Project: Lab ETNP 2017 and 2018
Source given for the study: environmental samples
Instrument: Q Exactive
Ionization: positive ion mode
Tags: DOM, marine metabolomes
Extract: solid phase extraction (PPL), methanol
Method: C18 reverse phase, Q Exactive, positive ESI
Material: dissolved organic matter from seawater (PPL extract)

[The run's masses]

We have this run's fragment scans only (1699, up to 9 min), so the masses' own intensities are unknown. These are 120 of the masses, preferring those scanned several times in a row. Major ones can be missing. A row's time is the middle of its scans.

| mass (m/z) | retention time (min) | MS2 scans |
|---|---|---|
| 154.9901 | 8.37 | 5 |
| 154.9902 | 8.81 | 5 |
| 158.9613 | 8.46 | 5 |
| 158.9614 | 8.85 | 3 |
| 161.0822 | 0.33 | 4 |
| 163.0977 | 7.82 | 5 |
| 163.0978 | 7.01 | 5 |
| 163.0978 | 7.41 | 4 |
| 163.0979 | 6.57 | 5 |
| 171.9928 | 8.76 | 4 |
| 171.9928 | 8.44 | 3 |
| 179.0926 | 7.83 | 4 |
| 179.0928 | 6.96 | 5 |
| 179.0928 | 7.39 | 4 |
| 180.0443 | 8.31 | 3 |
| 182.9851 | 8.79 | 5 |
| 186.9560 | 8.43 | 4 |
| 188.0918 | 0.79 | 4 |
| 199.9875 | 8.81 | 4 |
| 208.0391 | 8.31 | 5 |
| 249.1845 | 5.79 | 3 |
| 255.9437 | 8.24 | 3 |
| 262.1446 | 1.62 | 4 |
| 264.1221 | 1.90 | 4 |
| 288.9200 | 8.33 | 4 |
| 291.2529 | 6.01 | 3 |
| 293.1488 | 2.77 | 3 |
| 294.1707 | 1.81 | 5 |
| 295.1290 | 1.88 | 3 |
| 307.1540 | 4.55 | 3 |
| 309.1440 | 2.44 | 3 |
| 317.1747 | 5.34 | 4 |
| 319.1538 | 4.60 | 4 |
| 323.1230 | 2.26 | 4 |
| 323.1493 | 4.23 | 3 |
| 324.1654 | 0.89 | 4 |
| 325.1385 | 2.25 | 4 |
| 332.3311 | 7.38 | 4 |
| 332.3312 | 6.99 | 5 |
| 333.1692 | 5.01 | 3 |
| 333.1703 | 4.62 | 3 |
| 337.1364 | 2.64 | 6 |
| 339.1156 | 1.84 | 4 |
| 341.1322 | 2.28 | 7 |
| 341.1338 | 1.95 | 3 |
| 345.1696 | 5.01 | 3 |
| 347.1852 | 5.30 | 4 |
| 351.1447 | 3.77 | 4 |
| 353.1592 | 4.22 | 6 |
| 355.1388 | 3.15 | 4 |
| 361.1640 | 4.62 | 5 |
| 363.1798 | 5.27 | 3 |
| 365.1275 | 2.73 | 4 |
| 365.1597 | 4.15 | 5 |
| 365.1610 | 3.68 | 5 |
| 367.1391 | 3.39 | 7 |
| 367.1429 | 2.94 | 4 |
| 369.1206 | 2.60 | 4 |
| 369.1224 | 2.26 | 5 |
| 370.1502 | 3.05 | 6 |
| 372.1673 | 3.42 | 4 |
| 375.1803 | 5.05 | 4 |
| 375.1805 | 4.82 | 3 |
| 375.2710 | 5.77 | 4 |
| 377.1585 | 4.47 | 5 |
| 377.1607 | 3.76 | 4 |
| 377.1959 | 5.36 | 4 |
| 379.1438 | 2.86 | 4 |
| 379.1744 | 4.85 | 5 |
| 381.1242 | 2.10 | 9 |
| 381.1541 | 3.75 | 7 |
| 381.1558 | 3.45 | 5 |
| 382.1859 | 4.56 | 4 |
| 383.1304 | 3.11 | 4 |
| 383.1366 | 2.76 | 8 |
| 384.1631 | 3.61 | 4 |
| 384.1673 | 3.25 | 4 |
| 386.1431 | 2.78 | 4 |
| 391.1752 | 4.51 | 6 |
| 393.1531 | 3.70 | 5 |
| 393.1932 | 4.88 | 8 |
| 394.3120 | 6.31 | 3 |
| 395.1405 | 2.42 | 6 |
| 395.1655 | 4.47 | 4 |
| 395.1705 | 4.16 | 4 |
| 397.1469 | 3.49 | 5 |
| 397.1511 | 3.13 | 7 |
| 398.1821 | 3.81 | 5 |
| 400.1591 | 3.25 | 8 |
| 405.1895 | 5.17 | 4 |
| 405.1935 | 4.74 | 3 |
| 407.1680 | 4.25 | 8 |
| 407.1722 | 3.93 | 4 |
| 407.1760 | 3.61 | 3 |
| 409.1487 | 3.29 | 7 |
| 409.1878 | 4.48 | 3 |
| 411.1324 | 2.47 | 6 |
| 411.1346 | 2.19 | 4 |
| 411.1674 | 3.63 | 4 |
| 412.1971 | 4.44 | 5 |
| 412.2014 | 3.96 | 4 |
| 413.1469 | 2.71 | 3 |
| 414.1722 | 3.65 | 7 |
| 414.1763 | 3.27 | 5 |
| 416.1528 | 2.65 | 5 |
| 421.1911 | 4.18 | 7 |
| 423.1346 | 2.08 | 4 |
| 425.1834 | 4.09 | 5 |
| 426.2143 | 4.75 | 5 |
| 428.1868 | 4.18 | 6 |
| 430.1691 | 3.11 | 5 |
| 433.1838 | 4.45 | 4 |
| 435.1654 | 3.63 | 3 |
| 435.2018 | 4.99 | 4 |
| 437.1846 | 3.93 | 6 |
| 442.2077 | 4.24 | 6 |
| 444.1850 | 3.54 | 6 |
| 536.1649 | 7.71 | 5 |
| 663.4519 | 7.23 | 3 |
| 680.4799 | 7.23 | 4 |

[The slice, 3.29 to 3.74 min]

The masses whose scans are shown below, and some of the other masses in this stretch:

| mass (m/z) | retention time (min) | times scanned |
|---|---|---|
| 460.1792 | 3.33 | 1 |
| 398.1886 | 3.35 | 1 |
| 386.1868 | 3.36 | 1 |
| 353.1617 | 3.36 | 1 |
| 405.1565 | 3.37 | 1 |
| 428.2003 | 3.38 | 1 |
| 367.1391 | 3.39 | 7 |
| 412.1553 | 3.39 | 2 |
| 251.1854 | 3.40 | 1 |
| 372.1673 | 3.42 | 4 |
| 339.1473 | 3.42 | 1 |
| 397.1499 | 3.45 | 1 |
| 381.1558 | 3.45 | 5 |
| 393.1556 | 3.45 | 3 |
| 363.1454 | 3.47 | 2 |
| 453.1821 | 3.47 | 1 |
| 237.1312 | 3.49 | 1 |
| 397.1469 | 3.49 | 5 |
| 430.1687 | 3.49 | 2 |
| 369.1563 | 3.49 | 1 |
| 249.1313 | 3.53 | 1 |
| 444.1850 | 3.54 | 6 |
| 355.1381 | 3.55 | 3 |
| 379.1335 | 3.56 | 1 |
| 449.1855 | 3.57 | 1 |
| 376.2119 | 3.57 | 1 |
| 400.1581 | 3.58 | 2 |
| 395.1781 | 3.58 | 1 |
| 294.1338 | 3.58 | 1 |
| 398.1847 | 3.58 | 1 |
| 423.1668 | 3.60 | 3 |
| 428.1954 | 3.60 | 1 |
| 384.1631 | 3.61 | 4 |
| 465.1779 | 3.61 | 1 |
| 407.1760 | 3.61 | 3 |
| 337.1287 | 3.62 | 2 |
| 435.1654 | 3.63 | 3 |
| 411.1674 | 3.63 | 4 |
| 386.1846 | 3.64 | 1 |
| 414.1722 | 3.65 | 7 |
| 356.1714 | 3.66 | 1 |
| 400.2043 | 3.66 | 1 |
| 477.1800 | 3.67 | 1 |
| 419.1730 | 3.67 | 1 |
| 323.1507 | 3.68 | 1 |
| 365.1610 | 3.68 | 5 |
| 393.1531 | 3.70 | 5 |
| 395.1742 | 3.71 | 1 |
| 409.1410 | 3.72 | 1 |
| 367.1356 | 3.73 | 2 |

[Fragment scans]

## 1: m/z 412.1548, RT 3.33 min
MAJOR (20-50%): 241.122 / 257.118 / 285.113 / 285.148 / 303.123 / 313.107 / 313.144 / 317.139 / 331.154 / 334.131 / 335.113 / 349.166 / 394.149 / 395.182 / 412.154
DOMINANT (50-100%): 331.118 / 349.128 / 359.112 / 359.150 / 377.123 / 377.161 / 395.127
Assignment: Likely calcium adduct ion: CaC14H32N2O7S+.

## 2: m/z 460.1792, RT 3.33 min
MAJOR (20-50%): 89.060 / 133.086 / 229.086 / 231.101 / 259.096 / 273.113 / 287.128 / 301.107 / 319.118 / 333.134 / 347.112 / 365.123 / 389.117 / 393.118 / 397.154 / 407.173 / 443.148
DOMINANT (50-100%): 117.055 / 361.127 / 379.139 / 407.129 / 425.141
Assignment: C20H30NO11+; most likely C20H26O11 as [M+NH4]+. No structure assigned.
Annotated peaks: m/z 89.060 C4H9O2+ | m/z 117.055 C5H9O3+ | m/z 133.086 C6H13O3+ | m/z 229.086 C14H13O3+ | m/z 231.101 C14H15O3+ | m/z 287.128 C17H19O4+ | m/z 301.107 C17H17O5+ | m/z 319.118 C17H19O6+ | m/z 333.134 C18H21O6+ | m/z 347.112 C18H19O7+ | m/z 361.127 C19H21O7+ | m/z 365.123 C18H21O8+ | m/z 379.139 C19H23O8+ | m/z 393.118 C19H21O9+

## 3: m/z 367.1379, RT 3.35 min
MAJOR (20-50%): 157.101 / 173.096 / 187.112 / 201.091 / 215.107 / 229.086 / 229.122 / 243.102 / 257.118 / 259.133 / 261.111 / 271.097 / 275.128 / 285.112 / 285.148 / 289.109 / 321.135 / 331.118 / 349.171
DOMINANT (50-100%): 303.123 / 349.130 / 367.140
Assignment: C18H23O8+; most likely C18H22O8 as [M+H]+. No structure assigned.
Annotated peaks: m/z 157.101 C12H13+ | m/z 173.096 C12H13O+ | m/z 187.112 C13H15O+ | m/z 201.091 C13H13O2+ | m/z 215.107 C14H15O2+ | m/z 229.086 C14H13O3+ | m/z 229.122 C15H17O2+ | m/z 243.102 C15H15O3+ | m/z 257.118 C16H17O3+ | m/z 259.133 C16H19O3+ | m/z 261.111 C15H17O4+ | m/z 271.097 C16H15O4+ | m/z 275.128 C16H19O4+ (loss of C2H4O4) | m/z 285.112 C17H17O4+ | m/z 303.123 C17H19O5+ (loss of CH2O2 + H2O) | m/z 321.135 C17H21O6+ (loss of CH2O2) | m/z 331.118 C18H19O6+ (loss of 2 H2O) | m/z 367.140 C18H23O8+ precursor

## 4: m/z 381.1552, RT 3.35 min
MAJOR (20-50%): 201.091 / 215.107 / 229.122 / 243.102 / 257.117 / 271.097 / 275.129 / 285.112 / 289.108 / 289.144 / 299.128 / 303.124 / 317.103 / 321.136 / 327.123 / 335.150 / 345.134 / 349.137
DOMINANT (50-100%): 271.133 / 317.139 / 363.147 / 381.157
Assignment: C19H25O8+; most likely C19H24O8 as [M+H]+. No structure assigned.
Annotated peaks: m/z 201.091 C13H13O2+ | m/z 215.107 C14H15O2+ | m/z 229.122 C15H17O2+ | m/z 243.102 C15H15O3+ | m/z 257.117 C16H17O3+ | m/z 271.097 C16H15O4+ | m/z 271.133 C17H19O3+ | m/z 275.129 C16H19O4+ | m/z 285.112 C17H17O4+ | m/z 289.108 C16H17O5+ (loss of C3H8O3) | m/z 289.144 C17H21O4+ (loss of C2H4O4) | m/z 299.128 C18H19O4+ | m/z 303.124 C17H19O5+ (loss of C2H6O3) | m/z 317.103 C17H17O6+ | m/z 317.139 C18H21O5+ (loss of CH2O2 + H2O) | m/z 327.123 C19H19O5+ (loss of 3 H2O) | m/z 335.150 C18H23O6+ (loss of CH2O2) | m/z 345.134 C19H21O6+ (loss of 2 H2O) | m/z 381.157 C19H25O8+ precursor

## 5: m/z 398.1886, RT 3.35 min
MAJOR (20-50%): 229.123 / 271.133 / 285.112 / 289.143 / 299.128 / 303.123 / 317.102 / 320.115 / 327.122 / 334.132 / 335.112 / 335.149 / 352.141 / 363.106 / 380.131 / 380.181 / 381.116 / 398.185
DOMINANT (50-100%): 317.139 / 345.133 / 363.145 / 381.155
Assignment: Formula: undetermined. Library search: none.

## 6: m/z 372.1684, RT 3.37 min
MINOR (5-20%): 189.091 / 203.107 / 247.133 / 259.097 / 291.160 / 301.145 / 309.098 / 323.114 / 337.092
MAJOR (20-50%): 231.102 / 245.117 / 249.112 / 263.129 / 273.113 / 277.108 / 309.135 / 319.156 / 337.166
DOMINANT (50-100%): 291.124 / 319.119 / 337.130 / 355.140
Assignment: Likely calcium adduct ion: CaC16H30NO6+.

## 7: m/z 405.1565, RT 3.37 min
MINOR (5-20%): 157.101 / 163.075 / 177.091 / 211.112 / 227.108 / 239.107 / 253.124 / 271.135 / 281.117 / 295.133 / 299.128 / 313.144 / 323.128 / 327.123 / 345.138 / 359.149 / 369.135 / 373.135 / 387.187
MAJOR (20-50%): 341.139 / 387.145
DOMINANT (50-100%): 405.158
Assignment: Mass differences fit H2O to 387.145, 2 H2O to 369.135, CH2O2 + H2O to 341.139. Fragments with one fitting formula: 157.101 C12H13+. Formula: undetermined. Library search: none.

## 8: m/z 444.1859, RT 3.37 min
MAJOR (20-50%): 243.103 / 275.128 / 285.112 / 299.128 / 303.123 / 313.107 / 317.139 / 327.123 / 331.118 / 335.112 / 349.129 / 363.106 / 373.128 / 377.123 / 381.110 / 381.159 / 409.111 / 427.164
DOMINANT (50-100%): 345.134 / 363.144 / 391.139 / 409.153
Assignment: C20H30NO10+; most likely C20H26O10 as [M+NH4]+. No structure assigned.
Annotated peaks: m/z 243.103 C15H15O3+ | m/z 275.128 C16H19O4+ | m/z 285.112 C17H17O4+ | m/z 299.128 C18H19O4+ | m/z 303.123 C17H19O5+ | m/z 313.107 C18H17O5+ | m/z 317.139 C18H21O5+ | m/z 327.123 C19H19O5+ | m/z 331.118 C18H19O6+ | m/z 335.112 C17H19O7+ | m/z 345.134 C19H21O6+ | m/z 349.129 C18H21O7+ | m/z 363.106 C18H19O8+ | m/z 363.144 C19H23O7+ | m/z 373.128 C20H21O7+ | m/z 377.123 C19H21O8+ | m/z 391.139 C20H23O8+ (loss of 2 H2O + NH3)

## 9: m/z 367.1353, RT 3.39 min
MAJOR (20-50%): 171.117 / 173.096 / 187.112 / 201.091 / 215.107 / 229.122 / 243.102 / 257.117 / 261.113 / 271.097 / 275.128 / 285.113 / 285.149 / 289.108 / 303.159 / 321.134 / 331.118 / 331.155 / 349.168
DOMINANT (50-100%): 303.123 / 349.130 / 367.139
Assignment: Likely calcium adduct ion: CaC16H27N2O3S+.

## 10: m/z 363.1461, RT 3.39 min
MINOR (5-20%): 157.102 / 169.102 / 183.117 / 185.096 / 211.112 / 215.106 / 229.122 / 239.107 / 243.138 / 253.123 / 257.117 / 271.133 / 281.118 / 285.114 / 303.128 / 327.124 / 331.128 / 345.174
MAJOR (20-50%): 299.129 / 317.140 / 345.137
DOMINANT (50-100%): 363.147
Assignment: Comes out with scan 4, and together they fit one molecule, C19H24O8, as [M+H]+ there and [M+H-H2O]+ here. Going by this scan only: Mass differences fit H2O to 345.137, CH2O2 to 317.140. Fragments with one fitting formula: 169.102 C13H13+, 157.102 C12H13+. Formula candidates: C20H19N4O3+, score 0.23. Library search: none.

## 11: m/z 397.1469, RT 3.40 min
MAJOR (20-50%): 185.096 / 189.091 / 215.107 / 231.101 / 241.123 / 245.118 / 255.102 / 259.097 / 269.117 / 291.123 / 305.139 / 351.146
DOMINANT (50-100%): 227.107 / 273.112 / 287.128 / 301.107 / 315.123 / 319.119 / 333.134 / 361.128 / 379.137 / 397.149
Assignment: Likely calcium adduct ion: CaC17H29N2O4S+.

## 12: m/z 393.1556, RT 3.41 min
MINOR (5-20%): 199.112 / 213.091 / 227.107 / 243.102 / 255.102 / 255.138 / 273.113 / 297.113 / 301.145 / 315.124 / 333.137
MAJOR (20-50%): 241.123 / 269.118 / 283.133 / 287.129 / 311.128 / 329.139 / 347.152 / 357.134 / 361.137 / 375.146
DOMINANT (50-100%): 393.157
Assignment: Mass differences fit H2O to 375.146, 2 H2O to 357.134, CH2O2 to 347.152, CH2O2 + H2O to 329.139. Formula candidates: C21H21N4O4+, score 0.76; C20H26ClN2O4+, score 0.11. If right, neutral C21H20N4O4, [M+H]+. Under C21H21N4O4+: fragment formulas: 375.146 C21H19N4O3+, 357.134 C21H17N4O2+, 347.152 C20H19N4O2+, 329.139 C20H17N4O+, 315.124 C19H15N4O+, 283.133 C18H19O3+, 269.118 C17H17O3+, 255.138 C17H19O2+, 255.102 C16H15O3+, 243.102 C15H15O3+, 241.123 C16H17O2+, 227.107 C15H15O2+, 213.091 C14H13O2+, 199.112 C14H15O+. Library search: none.

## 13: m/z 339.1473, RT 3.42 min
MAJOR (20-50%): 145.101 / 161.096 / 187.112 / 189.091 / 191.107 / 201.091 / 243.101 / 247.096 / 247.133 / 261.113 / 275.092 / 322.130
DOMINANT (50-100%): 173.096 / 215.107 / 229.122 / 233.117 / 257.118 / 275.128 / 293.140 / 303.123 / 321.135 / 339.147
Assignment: Likely calcium adduct ion: CaC16H27O5+.

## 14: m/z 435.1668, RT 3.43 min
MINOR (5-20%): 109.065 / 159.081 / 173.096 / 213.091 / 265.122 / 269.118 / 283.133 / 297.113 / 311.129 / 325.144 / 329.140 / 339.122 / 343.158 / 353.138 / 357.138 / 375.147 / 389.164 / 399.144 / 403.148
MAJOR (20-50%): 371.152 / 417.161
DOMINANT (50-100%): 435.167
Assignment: Likely calcium adduct ion: CaC16H31N2O9+.

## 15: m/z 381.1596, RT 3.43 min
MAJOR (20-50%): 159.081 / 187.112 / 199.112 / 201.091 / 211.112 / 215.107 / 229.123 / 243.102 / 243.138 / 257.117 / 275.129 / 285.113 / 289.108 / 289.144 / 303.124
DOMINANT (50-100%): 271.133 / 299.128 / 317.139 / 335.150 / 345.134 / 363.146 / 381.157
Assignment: Likely calcium adduct ion: CaC13H31N3O5S+.

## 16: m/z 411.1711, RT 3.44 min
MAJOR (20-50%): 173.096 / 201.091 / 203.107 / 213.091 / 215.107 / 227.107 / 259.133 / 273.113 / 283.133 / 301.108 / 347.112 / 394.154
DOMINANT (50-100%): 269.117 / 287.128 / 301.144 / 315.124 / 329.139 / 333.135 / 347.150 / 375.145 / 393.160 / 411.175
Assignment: Likely calcium adduct ion: CaC16H34NO6Cl+. This scan alone may not settle the call.

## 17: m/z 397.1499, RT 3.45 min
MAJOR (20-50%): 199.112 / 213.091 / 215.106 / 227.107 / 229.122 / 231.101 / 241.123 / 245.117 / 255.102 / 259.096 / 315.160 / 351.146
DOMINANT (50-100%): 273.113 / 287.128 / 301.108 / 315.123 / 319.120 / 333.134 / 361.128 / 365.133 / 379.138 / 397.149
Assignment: C19H25O9+; most likely C19H24O9 as [M+H]+. No structure assigned.
Annotated peaks: m/z 199.112 C14H15O+ | m/z 213.091 C14H13O2+ | m/z 215.106 C14H15O2+ | m/z 227.107 C15H15O2+ | m/z 229.122 C15H17O2+ | m/z 231.101 C14H15O3+ | m/z 241.123 C16H17O2+ | m/z 245.117 C15H17O3+ | m/z 255.102 C16H15O3+ | m/z 259.096 C15H15O4+ | m/z 273.113 C16H17O4+ | m/z 287.128 C17H19O4+ | m/z 301.108 C17H17O5+ | m/z 315.123 C18H19O5+ | m/z 333.134 C18H21O6+ (loss of CH2O2 + H2O) | m/z 351.146 C18H23O7+ (loss of CH2O2) | m/z 361.128 C19H21O7+ (loss of 2 H2O) | m/z 379.138 C19H23O8+ (loss of H2O) | m/z 397.149 C19H25O9+ precursor

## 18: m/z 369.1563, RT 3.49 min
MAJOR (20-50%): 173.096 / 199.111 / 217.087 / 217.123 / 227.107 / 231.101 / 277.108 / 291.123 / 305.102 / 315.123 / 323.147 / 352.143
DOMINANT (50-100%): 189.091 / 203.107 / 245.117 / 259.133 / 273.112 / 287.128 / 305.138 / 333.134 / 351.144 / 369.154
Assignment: C18H25O8+; most likely C18H24O8 as [M+H]+. No structure assigned.
Annotated peaks: m/z 173.096 C12H13O+ | m/z 189.091 C12H13O2+ | m/z 199.111 C14H15O+ | m/z 203.107 C13H15O2+ | m/z 217.087 C13H13O3+ | m/z 217.123 C14H17O2+ | m/z 227.107 C15H15O2+ | m/z 231.101 C14H15O3+ | m/z 245.117 C15H17O3+ | m/z 259.133 C16H19O3+ | m/z 273.112 C16H17O4+ | m/z 277.108 C15H17O5+ (loss of C3H8O3) | m/z 287.128 C17H19O4+ | m/z 291.123 C16H19O5+ (loss of C2H6O3) | m/z 305.102 C16H17O6+ | m/z 305.138 C17H21O5+ (loss of CH2O2 + H2O) | m/z 315.123 C18H19O5+ (loss of 3 H2O) | m/z 333.134 C18H21O6+ (loss of 2 H2O) | m/z 351.144 C18H23O7+ (loss of H2O) | m/z 369.154 C18H25O8+ precursor

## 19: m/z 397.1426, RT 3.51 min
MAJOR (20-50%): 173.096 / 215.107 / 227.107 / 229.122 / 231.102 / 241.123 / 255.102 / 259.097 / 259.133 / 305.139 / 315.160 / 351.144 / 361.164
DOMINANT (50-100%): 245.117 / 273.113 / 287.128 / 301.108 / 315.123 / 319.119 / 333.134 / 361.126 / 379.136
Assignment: Likely calcium adduct ion: CaC17H29N2O4S+.

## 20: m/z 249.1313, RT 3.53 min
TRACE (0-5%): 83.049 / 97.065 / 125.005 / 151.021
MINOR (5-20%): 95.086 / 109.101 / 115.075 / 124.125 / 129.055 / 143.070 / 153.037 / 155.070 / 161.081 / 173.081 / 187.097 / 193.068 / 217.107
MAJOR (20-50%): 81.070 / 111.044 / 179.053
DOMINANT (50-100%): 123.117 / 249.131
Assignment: Fragments with one fitting formula: 123.117 C9H15+, 109.101 C8H13+, 95.086 C7H11+, 81.070 C6H9+. Formula: undetermined. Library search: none.

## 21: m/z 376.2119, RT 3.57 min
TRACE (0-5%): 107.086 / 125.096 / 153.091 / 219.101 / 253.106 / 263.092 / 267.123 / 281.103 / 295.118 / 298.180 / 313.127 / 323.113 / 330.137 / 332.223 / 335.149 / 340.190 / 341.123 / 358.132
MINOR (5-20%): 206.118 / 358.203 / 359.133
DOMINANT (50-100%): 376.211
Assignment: C21H30NO5+; most likely C21H29NO5 as [M+H]+. No structure assigned.
Annotated peaks: m/z 107.086 C8H11+ | m/z 125.096 C8H13O+ | m/z 153.091 C9H13O2+ | m/z 206.118 C12H16NO2+ | m/z 219.101 C13H15O3+ | m/z 263.092 C14H15O5+ | m/z 267.123 C14H19O5+ | m/z 298.180 C19H24NO2+ (loss of C2H6O3) | m/z 332.223 C20H30NO3+ (loss of CO2) | m/z 340.190 C21H26NO3+ (loss of 2 H2O) | m/z 358.203 C21H28NO4+ (loss of H2O) | m/z 376.211 C21H30NO5+ precursor

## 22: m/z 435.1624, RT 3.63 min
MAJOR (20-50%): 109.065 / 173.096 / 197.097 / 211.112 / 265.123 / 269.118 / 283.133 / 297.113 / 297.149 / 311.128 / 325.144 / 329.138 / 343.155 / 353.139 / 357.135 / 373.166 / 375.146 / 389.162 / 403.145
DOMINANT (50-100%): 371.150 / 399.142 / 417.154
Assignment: Reads as metal adduct ion.

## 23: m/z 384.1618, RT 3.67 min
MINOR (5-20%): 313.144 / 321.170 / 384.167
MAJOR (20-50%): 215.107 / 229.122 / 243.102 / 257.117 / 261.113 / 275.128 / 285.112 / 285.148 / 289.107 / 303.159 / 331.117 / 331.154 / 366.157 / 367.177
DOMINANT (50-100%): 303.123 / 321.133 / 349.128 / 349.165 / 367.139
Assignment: Likely calcium adduct ion: CaC13H32N2O6S+.

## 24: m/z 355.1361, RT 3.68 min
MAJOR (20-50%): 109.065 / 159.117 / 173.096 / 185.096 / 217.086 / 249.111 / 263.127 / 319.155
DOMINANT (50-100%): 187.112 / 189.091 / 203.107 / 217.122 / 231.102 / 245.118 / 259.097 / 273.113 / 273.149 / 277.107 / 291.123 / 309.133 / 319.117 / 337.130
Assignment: Likely calcium adduct ion: CaC15H27N2O3S+.

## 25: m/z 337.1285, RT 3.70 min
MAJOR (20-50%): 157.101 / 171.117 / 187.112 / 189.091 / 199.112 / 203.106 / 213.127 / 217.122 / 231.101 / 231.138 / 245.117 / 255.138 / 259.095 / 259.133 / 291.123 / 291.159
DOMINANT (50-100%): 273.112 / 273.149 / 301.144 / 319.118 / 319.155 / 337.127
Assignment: The ion is C17H21O7+.
Annotated peaks: m/z 157.101 C12H13+ | m/z 171.117 C13H15+ | m/z 187.112 C13H15O+ | m/z 189.091 C12H13O2+ | m/z 199.112 C14H15O+ | m/z 203.106 C13H15O2+ | m/z 213.127 C15H17O+ | m/z 217.122 C14H17O2+ | m/z 231.101 C14H15O3+ | m/z 231.138 C15H19O2+ | m/z 245.117 C15H17O3+ (loss of C2H4O4) | m/z 259.133 C16H19O3+ (loss of CH2O4) | m/z 273.112 C16H17O4+ (loss of CH2O2 + H2O) | m/z 291.123 C16H19O5+ (loss of CH2O2) | m/z 319.118 C17H19O6+ (loss of H2O) | m/z 337.127 C17H21O7+ precursor

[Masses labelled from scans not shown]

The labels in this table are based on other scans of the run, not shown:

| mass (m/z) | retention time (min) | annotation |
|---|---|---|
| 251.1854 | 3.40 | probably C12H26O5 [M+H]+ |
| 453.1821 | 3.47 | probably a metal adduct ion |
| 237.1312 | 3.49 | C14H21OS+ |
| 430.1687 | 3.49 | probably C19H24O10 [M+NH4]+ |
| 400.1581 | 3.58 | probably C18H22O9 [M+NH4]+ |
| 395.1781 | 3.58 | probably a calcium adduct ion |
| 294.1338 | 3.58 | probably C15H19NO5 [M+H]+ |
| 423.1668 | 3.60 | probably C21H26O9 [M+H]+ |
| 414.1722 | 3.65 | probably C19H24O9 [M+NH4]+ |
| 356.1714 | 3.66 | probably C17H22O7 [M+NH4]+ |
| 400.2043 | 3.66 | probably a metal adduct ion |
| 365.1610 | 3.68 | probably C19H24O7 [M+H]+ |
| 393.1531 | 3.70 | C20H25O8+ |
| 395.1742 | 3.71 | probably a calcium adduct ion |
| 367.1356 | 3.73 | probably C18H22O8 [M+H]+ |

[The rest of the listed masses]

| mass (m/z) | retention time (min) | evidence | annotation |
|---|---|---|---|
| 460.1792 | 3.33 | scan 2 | probably C20H26O11 [M+NH4]+ |
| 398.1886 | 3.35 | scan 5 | unlabelled |
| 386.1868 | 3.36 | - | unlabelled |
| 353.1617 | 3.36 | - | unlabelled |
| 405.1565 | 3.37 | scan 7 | unlabelled |
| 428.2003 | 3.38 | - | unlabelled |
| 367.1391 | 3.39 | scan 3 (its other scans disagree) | probably C18H22O8 [M+H]+ |
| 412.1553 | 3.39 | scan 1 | probably a calcium adduct ion |
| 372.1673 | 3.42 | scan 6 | probably a calcium adduct ion |
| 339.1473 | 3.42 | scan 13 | probably a calcium adduct ion |
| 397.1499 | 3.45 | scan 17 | probably C19H24O9 [M+H]+ |
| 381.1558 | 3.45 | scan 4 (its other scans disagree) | probably C19H24O8 [M+H]+ |
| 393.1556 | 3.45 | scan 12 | unlabelled |
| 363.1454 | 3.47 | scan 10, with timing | probably [M+H-H2O]+ of the molecule that gives 381.1558 (C19H24O8) |
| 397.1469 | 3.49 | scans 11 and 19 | probably a calcium adduct ion |
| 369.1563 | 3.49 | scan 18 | probably C18H24O8 [M+H]+ |
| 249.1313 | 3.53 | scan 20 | unlabelled |
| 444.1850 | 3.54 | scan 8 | probably C20H26O10 [M+NH4]+ |
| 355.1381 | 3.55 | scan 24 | probably a calcium adduct ion |
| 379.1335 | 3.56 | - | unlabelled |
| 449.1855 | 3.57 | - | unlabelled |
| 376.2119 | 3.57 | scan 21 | probably C21H29NO5 [M+H]+ |
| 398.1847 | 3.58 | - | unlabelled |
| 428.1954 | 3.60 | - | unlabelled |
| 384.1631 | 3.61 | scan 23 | probably a calcium adduct ion |
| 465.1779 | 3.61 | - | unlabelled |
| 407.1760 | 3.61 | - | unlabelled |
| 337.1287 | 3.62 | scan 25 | C17H21O7+ |
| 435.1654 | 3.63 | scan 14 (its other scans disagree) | probably a calcium adduct ion |
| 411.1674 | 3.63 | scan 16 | probably a calcium adduct ion |
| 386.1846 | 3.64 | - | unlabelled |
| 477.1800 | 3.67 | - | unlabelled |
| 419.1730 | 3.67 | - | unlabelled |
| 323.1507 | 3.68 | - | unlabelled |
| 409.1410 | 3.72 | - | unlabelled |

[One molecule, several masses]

- At 3.45 min, 2 masses probably come from one molecule, C19H24O8: 381.1558 [M+H]+ and 363.1454 [M+H-H2O]+.